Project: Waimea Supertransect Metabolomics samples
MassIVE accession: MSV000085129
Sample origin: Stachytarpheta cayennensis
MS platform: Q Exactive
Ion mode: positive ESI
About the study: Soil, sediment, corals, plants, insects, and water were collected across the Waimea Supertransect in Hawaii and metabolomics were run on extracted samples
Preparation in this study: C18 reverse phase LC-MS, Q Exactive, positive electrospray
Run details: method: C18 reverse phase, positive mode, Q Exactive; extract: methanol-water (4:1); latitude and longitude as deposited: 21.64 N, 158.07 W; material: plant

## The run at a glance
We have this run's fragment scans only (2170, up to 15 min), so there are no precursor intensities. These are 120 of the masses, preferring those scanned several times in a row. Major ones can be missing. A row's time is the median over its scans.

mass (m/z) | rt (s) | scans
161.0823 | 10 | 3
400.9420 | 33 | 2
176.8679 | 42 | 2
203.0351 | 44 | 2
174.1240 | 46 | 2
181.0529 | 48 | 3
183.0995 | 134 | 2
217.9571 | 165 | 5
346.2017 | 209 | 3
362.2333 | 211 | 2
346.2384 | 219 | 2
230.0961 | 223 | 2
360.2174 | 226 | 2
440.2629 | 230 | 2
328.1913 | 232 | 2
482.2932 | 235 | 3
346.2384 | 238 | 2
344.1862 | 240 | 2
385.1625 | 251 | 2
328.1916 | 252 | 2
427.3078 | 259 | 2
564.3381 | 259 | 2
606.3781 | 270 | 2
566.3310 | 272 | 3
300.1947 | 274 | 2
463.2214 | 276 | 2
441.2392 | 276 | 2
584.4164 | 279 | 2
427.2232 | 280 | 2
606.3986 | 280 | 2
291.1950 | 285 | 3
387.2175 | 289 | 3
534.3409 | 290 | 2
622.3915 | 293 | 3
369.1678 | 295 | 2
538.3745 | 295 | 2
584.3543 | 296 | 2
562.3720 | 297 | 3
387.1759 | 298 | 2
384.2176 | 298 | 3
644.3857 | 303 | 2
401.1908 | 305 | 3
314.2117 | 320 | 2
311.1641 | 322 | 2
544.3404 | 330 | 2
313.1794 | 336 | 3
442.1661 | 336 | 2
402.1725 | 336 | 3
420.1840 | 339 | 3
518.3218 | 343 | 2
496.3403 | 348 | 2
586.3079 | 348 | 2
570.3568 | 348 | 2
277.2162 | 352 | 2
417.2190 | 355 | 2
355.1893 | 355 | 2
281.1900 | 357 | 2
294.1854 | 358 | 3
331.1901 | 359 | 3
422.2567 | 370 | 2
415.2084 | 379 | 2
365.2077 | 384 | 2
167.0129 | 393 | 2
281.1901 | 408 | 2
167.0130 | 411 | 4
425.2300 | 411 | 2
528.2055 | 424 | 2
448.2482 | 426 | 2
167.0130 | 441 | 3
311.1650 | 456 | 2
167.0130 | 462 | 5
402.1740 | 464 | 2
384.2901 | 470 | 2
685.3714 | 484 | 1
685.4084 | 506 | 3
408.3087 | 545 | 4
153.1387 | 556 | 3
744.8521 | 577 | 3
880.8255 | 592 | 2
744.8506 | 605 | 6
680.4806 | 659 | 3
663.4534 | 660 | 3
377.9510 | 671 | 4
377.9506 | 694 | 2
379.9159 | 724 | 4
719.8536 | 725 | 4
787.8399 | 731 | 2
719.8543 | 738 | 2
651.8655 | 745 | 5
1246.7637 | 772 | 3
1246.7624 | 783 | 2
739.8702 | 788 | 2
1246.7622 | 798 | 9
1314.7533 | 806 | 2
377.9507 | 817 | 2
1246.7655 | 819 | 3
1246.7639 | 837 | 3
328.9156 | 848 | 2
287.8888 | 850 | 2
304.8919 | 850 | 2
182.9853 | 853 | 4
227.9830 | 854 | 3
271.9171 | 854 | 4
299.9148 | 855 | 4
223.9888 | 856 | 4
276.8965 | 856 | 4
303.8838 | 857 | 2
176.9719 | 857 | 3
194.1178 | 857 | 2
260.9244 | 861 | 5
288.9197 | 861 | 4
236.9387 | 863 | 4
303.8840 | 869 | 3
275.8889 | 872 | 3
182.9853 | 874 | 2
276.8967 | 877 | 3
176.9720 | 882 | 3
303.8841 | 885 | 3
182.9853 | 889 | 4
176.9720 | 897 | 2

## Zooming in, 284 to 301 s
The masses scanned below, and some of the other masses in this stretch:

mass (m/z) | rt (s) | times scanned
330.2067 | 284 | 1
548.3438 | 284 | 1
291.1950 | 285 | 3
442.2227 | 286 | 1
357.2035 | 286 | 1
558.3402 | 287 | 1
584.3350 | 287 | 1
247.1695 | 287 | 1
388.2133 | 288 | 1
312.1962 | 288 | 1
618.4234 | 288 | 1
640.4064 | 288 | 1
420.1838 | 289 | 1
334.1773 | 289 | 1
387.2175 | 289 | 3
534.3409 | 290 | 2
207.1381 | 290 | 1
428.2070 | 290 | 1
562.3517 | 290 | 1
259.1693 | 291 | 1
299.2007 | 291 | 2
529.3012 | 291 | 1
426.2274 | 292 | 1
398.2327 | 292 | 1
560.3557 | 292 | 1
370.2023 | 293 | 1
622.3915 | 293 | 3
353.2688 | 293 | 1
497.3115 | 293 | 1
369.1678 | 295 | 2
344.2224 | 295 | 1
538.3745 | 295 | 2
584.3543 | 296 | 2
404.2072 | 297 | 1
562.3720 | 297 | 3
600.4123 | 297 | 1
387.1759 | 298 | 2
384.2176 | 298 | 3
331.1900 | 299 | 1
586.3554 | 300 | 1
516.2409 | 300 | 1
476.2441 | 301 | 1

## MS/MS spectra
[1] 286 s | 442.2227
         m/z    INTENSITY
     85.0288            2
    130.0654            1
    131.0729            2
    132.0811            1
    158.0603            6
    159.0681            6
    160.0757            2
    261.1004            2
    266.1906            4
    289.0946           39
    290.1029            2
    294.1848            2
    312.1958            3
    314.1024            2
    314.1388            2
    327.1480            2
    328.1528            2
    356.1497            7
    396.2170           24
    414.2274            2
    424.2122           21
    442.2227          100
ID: Ion formula probably C25H32NO6+. Confidence 0.67.
Annotated peaks:
  85.0288 C4H5O2+
  158.0603 C10H8NO+
  159.0681 C10H9NO+•
  160.0757 C10H10NO+
  266.1906 C19H24N+
  289.0946 C15H15NO5+•
  290.1029 C15H16NO5+
  294.1848 C20H24NO+
  312.1958 C20H26NO2+
  314.1024 C17H16NO5+
  314.1388 C18H20NO4+
  356.1497 C20H22NO5+ (loss of C5H10O)
  396.2170 C24H30NO4+ (loss of CH2O2)
  414.2274 C24H32NO5+ (loss of CO)
  424.2122 C25H30NO5+ (loss of H2O)
  442.2227 precursor

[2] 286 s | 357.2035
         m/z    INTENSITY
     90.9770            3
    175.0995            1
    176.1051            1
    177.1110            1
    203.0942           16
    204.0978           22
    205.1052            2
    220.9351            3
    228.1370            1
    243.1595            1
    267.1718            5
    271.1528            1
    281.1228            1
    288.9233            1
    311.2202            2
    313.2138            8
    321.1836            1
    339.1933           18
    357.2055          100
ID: Ion formula probably C20H30NaO4+. A better scan would help confirm this.

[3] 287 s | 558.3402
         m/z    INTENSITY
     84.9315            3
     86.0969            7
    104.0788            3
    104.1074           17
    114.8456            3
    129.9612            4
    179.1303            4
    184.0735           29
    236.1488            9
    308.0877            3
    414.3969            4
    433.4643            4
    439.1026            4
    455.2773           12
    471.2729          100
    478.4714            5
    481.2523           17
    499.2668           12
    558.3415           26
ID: Losses from the precursor: C3H9N to 499.2668. Fragments with one fitting formula: 104.1074 C5H14NO+, 86.0969 C5H12N+. Commonly read as 104.1074 (choline), though other structures fit. Formula candidates: C30H49NNaO7+, score 0.26.

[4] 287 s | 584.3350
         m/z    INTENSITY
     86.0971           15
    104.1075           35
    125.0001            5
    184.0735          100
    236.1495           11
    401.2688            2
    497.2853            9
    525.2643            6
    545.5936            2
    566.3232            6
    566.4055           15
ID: A weak lead: LPC 22:6;O, C30H50NO8P, [M+H]+. Confidence 0.56.
Annotated peaks:
  86.0971 C5H12N+
  104.1075 C5H14NO+
  125.0001 C2H6O4P+
  184.0735 C5H15NO4P+
  236.1495 C10H22NO5+
  525.2643 C27H42O8P+ (loss of C3H9N)
  566.3232 C30H49NO7P+ (loss of H2O)

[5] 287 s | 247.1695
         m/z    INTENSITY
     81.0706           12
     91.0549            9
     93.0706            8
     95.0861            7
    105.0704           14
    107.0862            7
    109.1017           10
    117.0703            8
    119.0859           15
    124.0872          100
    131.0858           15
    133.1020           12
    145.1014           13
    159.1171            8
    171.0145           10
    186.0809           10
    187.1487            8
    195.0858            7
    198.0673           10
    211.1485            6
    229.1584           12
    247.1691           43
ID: The ion is C16H23O2+.

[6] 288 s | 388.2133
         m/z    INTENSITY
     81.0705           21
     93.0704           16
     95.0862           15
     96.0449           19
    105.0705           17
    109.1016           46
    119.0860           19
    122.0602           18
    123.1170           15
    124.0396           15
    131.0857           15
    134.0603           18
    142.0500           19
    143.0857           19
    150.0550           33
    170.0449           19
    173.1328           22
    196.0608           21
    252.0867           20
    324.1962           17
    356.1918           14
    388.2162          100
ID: Formula candidates: C22H30NO5+, score 0.73. If C22H30NO5+: assigned product ions: 324.1962 C21H26NO2+, 252.0867 C12H14NO5+, 196.0608 C9H10NO4+, 173.1328 C13H17+, 170.0449 C7H8NO4+, 150.0550 C8H8NO2+, 143.0857 C11H11+, 142.0500 C6H8NO3+, 134.0603 C8H8NO+, 131.0857 C10H11+, 124.0396 C6H6NO2+, 123.1170 C9H15+, 122.0602 C7H8NO+, 119.0860 C9H11+, 109.1016 C8H13+, 105.0705 C8H9+, 96.0449 C5H6NO+, 95.0862 C7H11+, 93.0704 C7H9+, 81.0705 C6H9+.

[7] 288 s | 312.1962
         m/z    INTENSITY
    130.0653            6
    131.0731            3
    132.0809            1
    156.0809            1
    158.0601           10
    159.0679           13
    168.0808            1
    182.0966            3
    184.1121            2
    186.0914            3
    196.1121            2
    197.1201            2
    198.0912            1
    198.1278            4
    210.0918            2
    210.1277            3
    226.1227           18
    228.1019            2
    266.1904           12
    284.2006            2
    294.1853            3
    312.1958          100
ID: The ion is C20H26NO2+. Confidence 0.99.
Annotated peaks:
  130.0653 C9H8N+
  131.0731 C9H9N+•
  132.0809 C9H10N+
  156.0809 C11H10N+
  158.0601 C10H8NO+
  159.0679 C10H9NO+•
  168.0808 C12H10N+
  182.0966 C13H12N+
  184.1121 C13H14N+
  186.0914 C12H12NO+
  196.1121 C14H14N+
  197.1201 C14H15N+•
  198.0912 C13H12NO+
  198.1278 C14H16N+
  210.0918 C14H12NO+
  210.1277 C15H16N+
  226.1227 C15H16NO+ (loss of C5H10O)
  228.1019 C14H14NO2+ (loss of C6H12)
  266.1904 C19H24N+ (loss of CH2O2)
  284.2006 C19H26NO+ (loss of CO)
  294.1853 C20H24NO+ (loss of H2O)
  312.1958 precursor

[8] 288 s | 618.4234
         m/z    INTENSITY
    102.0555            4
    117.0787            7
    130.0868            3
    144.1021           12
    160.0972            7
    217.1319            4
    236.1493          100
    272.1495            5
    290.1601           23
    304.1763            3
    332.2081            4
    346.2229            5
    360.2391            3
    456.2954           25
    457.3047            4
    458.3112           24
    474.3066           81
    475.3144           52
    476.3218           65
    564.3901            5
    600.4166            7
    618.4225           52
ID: Fragments with one fitting formula: 160.0972 C7H14NO3+. Formula candidates: C32H60NO10+, score 0.36.

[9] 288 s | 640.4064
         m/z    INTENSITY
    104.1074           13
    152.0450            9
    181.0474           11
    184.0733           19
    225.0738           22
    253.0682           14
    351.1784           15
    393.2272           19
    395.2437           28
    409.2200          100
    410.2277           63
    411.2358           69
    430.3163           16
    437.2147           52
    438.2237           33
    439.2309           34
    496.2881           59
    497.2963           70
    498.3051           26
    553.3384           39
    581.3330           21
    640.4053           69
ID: Losses from the precursor: C3H9N to 581.3330. Fragments with one fitting formula: 104.1074 C5H14NO+.

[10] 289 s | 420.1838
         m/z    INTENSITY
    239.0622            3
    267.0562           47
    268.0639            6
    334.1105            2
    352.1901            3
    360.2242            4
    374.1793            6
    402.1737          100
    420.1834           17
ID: Losses from the precursor: H2O to 402.1737. Formula candidates: C22H30NO5S+, score 0.84. Top candidate: [M+H]+ of C22H29NO5S. If C22H30NO5S+: peaks explained: 402.1737 C22H28NO4S+, 374.1793 C21H28NO3S+, 268.0639 C12H14NO4S+.

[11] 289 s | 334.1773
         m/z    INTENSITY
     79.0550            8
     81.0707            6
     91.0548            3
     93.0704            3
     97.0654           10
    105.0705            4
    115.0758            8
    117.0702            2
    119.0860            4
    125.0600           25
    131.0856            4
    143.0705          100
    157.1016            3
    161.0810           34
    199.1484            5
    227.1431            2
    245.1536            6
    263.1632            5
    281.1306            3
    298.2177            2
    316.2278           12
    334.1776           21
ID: C20H25NNaO2+; most likely C20H25NO2 as [M+Na]+. No structure assigned. Another ion of the same compound would help confirm this. Confidence 0.87.
Annotated peaks:
  79.0550 C6H7+
  81.0707 C6H9+
  97.0654 C6H9O+
  115.0758 C6H11O2+
  125.0600 C7H9O2+
  131.0856 C10H11+
  143.0705 C8H10NNa+•
  199.1484 C15H19+
  245.1536 C16H21O2+ (loss of C4H4NNa)
  334.1776 precursor

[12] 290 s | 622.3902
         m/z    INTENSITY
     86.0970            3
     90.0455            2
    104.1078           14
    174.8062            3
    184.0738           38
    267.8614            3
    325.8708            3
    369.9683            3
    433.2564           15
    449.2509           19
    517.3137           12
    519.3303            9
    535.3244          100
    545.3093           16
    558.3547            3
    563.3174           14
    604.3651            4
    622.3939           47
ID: Losses from the precursor: C3H9N to 563.3174. Fragments with one fitting formula: 104.1078 C5H14NO+.

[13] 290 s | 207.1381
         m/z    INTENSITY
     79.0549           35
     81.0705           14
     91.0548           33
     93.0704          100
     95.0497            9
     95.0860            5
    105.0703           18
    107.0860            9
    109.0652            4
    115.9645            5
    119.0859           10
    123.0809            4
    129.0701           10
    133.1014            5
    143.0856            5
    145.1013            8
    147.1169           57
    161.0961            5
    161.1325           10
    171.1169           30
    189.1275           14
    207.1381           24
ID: The ion is C13H19O2+. Confidence 1.00.
Annotated peaks:
  79.0549 C6H7+
  81.0705 C6H9+
  91.0548 C7H7+
  93.0704 C7H9+
  95.0497 C6H7O+
  95.0860 C7H11+
  105.0703 C8H9+
  107.0860 C8H11+
  119.0859 C9H11+ (loss of C4H8O2)
  129.0701 C10H9+
  133.1014 C10H13+ (loss of C3H6O2)
  143.0856 C11H11+
  145.1013 C11H13+ (loss of C2H6O2)
  147.1169 C11H15+ (loss of C2H4O2)
  161.0961 C11H13O+ (loss of C2H6O)
  161.1325 C12H17+ (loss of CH2O2)
  171.1169 C13H15+ (loss of 2 H2O)
  189.1275 C13H17O+ (loss of H2O)
  207.1381 precursor

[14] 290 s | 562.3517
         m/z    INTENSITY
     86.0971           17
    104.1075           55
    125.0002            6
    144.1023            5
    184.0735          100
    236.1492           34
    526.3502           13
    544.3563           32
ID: Probably PC 20:2, C28H52NO8P, as [M+H]+. Confidence 0.79.
Annotated peaks:
  86.0971 C5H12N+
  104.1075 C5H14NO+
  125.0002 C2H6O4P+
  144.1023 C7H14NO2+
  184.0735 C5H15NO4P+
  236.1492 C10H22NO5+

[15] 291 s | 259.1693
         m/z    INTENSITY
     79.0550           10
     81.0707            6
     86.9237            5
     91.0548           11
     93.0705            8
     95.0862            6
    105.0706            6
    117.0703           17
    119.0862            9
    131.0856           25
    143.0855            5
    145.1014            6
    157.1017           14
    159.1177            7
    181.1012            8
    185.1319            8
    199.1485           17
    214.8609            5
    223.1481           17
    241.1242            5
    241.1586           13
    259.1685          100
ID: The ion is C17H23O2+. Confidence 1.00.
Annotated peaks:
  79.0550 C6H7+
  81.0707 C6H9+
  91.0548 C7H7+
  93.0705 C7H9+
  95.0862 C7H11+
  105.0706 C8H9+
  117.0703 C9H9+
  119.0862 C9H11+
  131.0856 C10H11+
  143.0855 C11H11+
  145.1014 C11H13+
  157.1017 C12H13+
  159.1177 C12H15+
  181.1012 C14H13+
  199.1485 C15H19+ (loss of C2H4O2)
  223.1481 C17H19+ (loss of 2 H2O)
  241.1586 C17H21O+ (loss of H2O)
  259.1685 precursor

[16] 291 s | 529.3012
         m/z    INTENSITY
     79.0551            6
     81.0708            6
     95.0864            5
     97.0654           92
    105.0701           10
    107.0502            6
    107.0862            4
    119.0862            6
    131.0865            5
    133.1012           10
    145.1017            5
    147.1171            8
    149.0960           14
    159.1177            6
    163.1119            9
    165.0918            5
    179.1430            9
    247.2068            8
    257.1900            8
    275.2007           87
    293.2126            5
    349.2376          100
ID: Ion formula probably C27H45O10+. Confidence 0.59.
Annotated peaks:
  79.0551 C6H7+
  81.0708 C6H9+
  95.0864 C7H11+
  97.0654 C6H9O+
  105.0701 C8H9+
  107.0502 C7H7O+
  107.0862 C8H11+
  119.0862 C9H11+
  131.0865 C10H11+
  133.1012 C10H13+
  145.1017 C11H13+
  147.1171 C11H15+
  149.0960 C10H13O+
  159.1177 C12H15+
  163.1119 C11H15O+
  165.0918 C10H13O2+
  179.1430 C12H19O+
  247.2068 C17H27O+
  257.1900 C18H25O+
  275.2007 C18H27O2+
  293.2126 C18H29O3+
  349.2376 C21H33O4+

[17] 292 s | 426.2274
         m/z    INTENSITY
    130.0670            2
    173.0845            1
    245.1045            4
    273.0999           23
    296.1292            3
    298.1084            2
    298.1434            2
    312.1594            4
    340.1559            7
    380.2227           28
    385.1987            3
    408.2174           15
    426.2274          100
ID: The ion is C25H32NO5+. Confidence 0.94.
Annotated peaks:
  245.1045 C14H15NO3+•
  273.0999 C15H15NO4+•
  296.1292 C18H18NO3+
  298.1084 C17H16NO4+
  298.1434 C18H20NO3+
  312.1594 C19H22NO3+
  340.1559 C20H22NO4+ (loss of C5H10O)
  380.2227 C24H30NO3+ (loss of CH2O2)
  408.2174 C25H30NO4+ (loss of H2O)
  426.2274 precursor

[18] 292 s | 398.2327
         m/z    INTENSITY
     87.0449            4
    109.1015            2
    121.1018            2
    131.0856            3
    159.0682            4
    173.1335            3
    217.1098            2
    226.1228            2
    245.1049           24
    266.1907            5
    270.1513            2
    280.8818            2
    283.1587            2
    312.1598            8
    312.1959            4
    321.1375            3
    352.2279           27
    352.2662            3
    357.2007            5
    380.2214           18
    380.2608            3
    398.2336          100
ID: The ion is C24H32NO4+. Confidence 0.99.
Annotated peaks:
  87.0449 C4H7O2+
  109.1015 C8H13+
  121.1018 C9H13+
  131.0856 C10H11+
  159.0682 C10H9NO+•
  173.1335 C13H17+
  226.1228 C15H16NO+
  245.1049 C14H15NO3+•
  266.1907 C19H24N+
  312.1598 C19H22NO3+ (loss of C5H10O)
  312.1959 C20H26NO2+ (loss of C4H6O2)
  352.2279 C23H30NO2+ (loss of CH2O2)
  398.2336 precursor
Candidates for C24H31NO4 [M+H]+, with the chance of each:
  Altercrasin E, CC=CC1C=C2C=CC3CC(C)CCC3C2(C)C(=O)C12C(=O)NC(C(C)O)C2=O, p=19%
  other, p=81%

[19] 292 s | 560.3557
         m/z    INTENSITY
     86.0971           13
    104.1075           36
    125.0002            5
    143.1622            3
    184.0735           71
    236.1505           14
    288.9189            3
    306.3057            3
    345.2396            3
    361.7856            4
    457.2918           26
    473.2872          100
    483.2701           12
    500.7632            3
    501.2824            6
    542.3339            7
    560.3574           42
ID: Fragments with one fitting formula: 104.1075 C5H14NO+, 86.0971 C5H12N+. Commonly read as 104.1075 (choline), though other structures fit. Formula candidates: C30H51NNaO7+, score 0.50.

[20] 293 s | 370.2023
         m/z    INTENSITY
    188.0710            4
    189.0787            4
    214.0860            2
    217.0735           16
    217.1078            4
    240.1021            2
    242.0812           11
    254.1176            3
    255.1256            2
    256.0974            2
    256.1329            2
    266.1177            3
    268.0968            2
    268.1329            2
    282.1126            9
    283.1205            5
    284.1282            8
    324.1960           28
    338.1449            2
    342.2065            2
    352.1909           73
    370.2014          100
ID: Ion formula probably C22H28NO4+. Confidence 0.60.
Annotated peaks:
  188.0710 C11H10NO2+
  217.0735 C12H11NO3+•
  242.0812 C14H12NO3+
  254.1176 C16H16NO2+
  282.1126 C17H16NO3+ (loss of C5H12O)
  284.1282 C17H18NO3+ (loss of C5H10O)
  324.1960 C21H26NO2+ (loss of CH2O2)
  352.1909 C22H26NO3+ (loss of H2O)
  370.2014 precursor

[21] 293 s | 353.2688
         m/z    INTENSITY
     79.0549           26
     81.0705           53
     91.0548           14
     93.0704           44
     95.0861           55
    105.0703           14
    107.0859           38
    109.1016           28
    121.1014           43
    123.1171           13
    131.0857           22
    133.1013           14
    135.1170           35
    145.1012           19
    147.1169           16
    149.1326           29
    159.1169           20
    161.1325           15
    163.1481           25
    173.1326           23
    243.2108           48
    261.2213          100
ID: The ion is C21H37O4+. Confidence 1.00. Likely class: Fatty Acyls.
Annotated peaks:
  79.0549 C6H7+
  81.0705 C6H9+
  91.0548 C7H7+
  93.0704 C7H9+
  95.0861 C7H11+
  105.0703 C8H9+
  107.0859 C8H11+
  109.1016 C8H13+
  121.1014 C9H13+
  123.1171 C9H15+
  131.0857 C10H11+
  133.1013 C10H13+
  135.1170 C10H15+
  145.1012 C11H13+
  147.1169 C11H15+
  149.1326 C11H17+
  159.1169 C12H15+
  161.1325 C12H17+
  163.1481 C12H19+
  173.1326 C13H17+
  243.2108 C18H27+
  261.2213 C18H29O+ (loss of C3H8O3)

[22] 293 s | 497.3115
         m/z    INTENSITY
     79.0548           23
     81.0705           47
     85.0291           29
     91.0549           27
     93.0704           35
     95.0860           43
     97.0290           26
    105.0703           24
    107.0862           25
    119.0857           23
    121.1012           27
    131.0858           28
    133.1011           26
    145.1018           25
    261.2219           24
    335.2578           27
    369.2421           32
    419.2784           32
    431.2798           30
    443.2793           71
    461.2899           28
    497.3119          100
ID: The ion is C27H45O8+. Confidence 0.93.
Annotated peaks:
  79.0548 C6H7+
  81.0705 C6H9+
  85.0291 C4H5O2+
  91.0549 C7H7+
  93.0704 C7H9+
  95.0860 C7H11+
  97.0290 C5H5O2+
  105.0703 C8H9+
  107.0862 C8H11+
  119.0857 C9H11+
  121.1012 C9H13+
  131.0858 C10H11+
  133.1011 C10H13+
  145.1018 C11H13+
  261.2219 C18H29O+
  335.2578 C21H35O3+
  369.2421 C24H33O3+
  431.2798 C26H39O5+
  443.2793 C27H39O5+ (loss of 3 H2O)
  461.2899 C27H41O6+ (loss of 2 H2O)
  497.3119 precursor

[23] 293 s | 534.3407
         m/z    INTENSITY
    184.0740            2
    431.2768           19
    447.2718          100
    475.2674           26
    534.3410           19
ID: Ion formula probably C30H48NO7+. A better scan would help confirm this.

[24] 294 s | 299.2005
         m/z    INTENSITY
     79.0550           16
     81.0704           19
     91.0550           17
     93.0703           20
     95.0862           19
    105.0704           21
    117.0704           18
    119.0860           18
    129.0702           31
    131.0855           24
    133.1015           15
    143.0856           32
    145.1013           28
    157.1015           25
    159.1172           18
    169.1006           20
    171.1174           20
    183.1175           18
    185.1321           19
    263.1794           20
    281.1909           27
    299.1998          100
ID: The ion is C20H27O2+. Confidence 1.00.
Annotated peaks:
  79.0550 C6H7+
  81.0704 C6H9+
  91.0550 C7H7+
  93.0703 C7H9+
  95.0862 C7H11+
  105.0704 C8H9+
  117.0704 C9H9+
  119.0860 C9H11+
  129.0702 C10H9+
  131.0855 C10H11+
  133.1015 C10H13+
  143.0856 C11H11+
  145.1013 C11H13+
  157.1015 C12H13+
  159.1172 C12H15+
  171.1174 C13H15+
  183.1175 C14H15+
  185.1321 C14H17+
  263.1794 C20H23+ (loss of 2 H2O)
  281.1909 C20H25O+ (loss of H2O)
  299.1998 precursor

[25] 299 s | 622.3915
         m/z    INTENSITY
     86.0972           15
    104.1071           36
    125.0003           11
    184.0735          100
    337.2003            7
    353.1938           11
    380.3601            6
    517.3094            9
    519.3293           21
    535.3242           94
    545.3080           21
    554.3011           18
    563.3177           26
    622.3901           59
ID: Losses from the precursor: C3H9N to 563.3177. Fragments with one fitting formula: 104.1071 C5H14NO+, 86.0972 C5H12N+. Commonly read as 104.1071 (choline), though other structures fit.

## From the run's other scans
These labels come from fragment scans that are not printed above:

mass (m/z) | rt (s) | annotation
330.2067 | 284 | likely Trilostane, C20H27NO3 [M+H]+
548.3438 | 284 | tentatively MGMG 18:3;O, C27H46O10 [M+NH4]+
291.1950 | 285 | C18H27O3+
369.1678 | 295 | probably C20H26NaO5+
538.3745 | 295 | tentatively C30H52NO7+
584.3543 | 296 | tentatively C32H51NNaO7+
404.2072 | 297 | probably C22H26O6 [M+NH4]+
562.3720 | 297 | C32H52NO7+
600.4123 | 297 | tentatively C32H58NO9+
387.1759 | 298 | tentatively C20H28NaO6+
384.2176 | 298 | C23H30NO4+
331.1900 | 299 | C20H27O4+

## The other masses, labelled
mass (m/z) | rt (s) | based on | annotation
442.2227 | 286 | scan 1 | tentatively C25H32NO6+
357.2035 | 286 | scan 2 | tentatively C20H30NaO4+
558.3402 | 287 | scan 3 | no label
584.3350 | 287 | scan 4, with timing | tentatively LPC 22:6;O, C30H50NO8P [M+H]+, though it may just be [M+Na]+ of the molecule that gives 562.3517 (likely PC 20:2)
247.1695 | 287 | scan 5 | probably C16H23O2+
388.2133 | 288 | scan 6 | no label
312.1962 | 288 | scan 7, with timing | probably [M+H]+ of the molecule that gives 334.1773 (C20H25NO2)
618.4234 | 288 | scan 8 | no label
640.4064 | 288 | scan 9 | no label
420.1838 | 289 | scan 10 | no label
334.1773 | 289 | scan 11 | probably C20H25NO2 [M+Na]+
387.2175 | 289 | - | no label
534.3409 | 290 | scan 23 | tentatively C30H48NO7+
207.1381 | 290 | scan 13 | C13H19O2+
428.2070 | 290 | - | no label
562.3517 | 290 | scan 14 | likely PC 20:2, C28H52NO8P [M+H]+
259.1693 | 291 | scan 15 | C17H23O2+
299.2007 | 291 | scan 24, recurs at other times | C20H27O2+ (perhaps background, or a peak's tail)
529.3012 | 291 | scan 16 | tentatively C27H45O10+
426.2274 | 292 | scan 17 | C25H32NO5+
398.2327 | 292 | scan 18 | C24H32NO4+
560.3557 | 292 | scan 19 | no label
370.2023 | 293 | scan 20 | tentatively C22H28NO4+
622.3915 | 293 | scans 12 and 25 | no label
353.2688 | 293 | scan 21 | C21H37O4+
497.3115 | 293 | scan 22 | C27H45O8+
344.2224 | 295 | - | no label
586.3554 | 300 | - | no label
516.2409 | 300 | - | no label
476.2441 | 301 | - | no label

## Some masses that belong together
- At 289 s, 2 masses probably come from one molecule, C20H25NO2: 334.1773 [M+Na]+ and 312.1962 [M+H]+.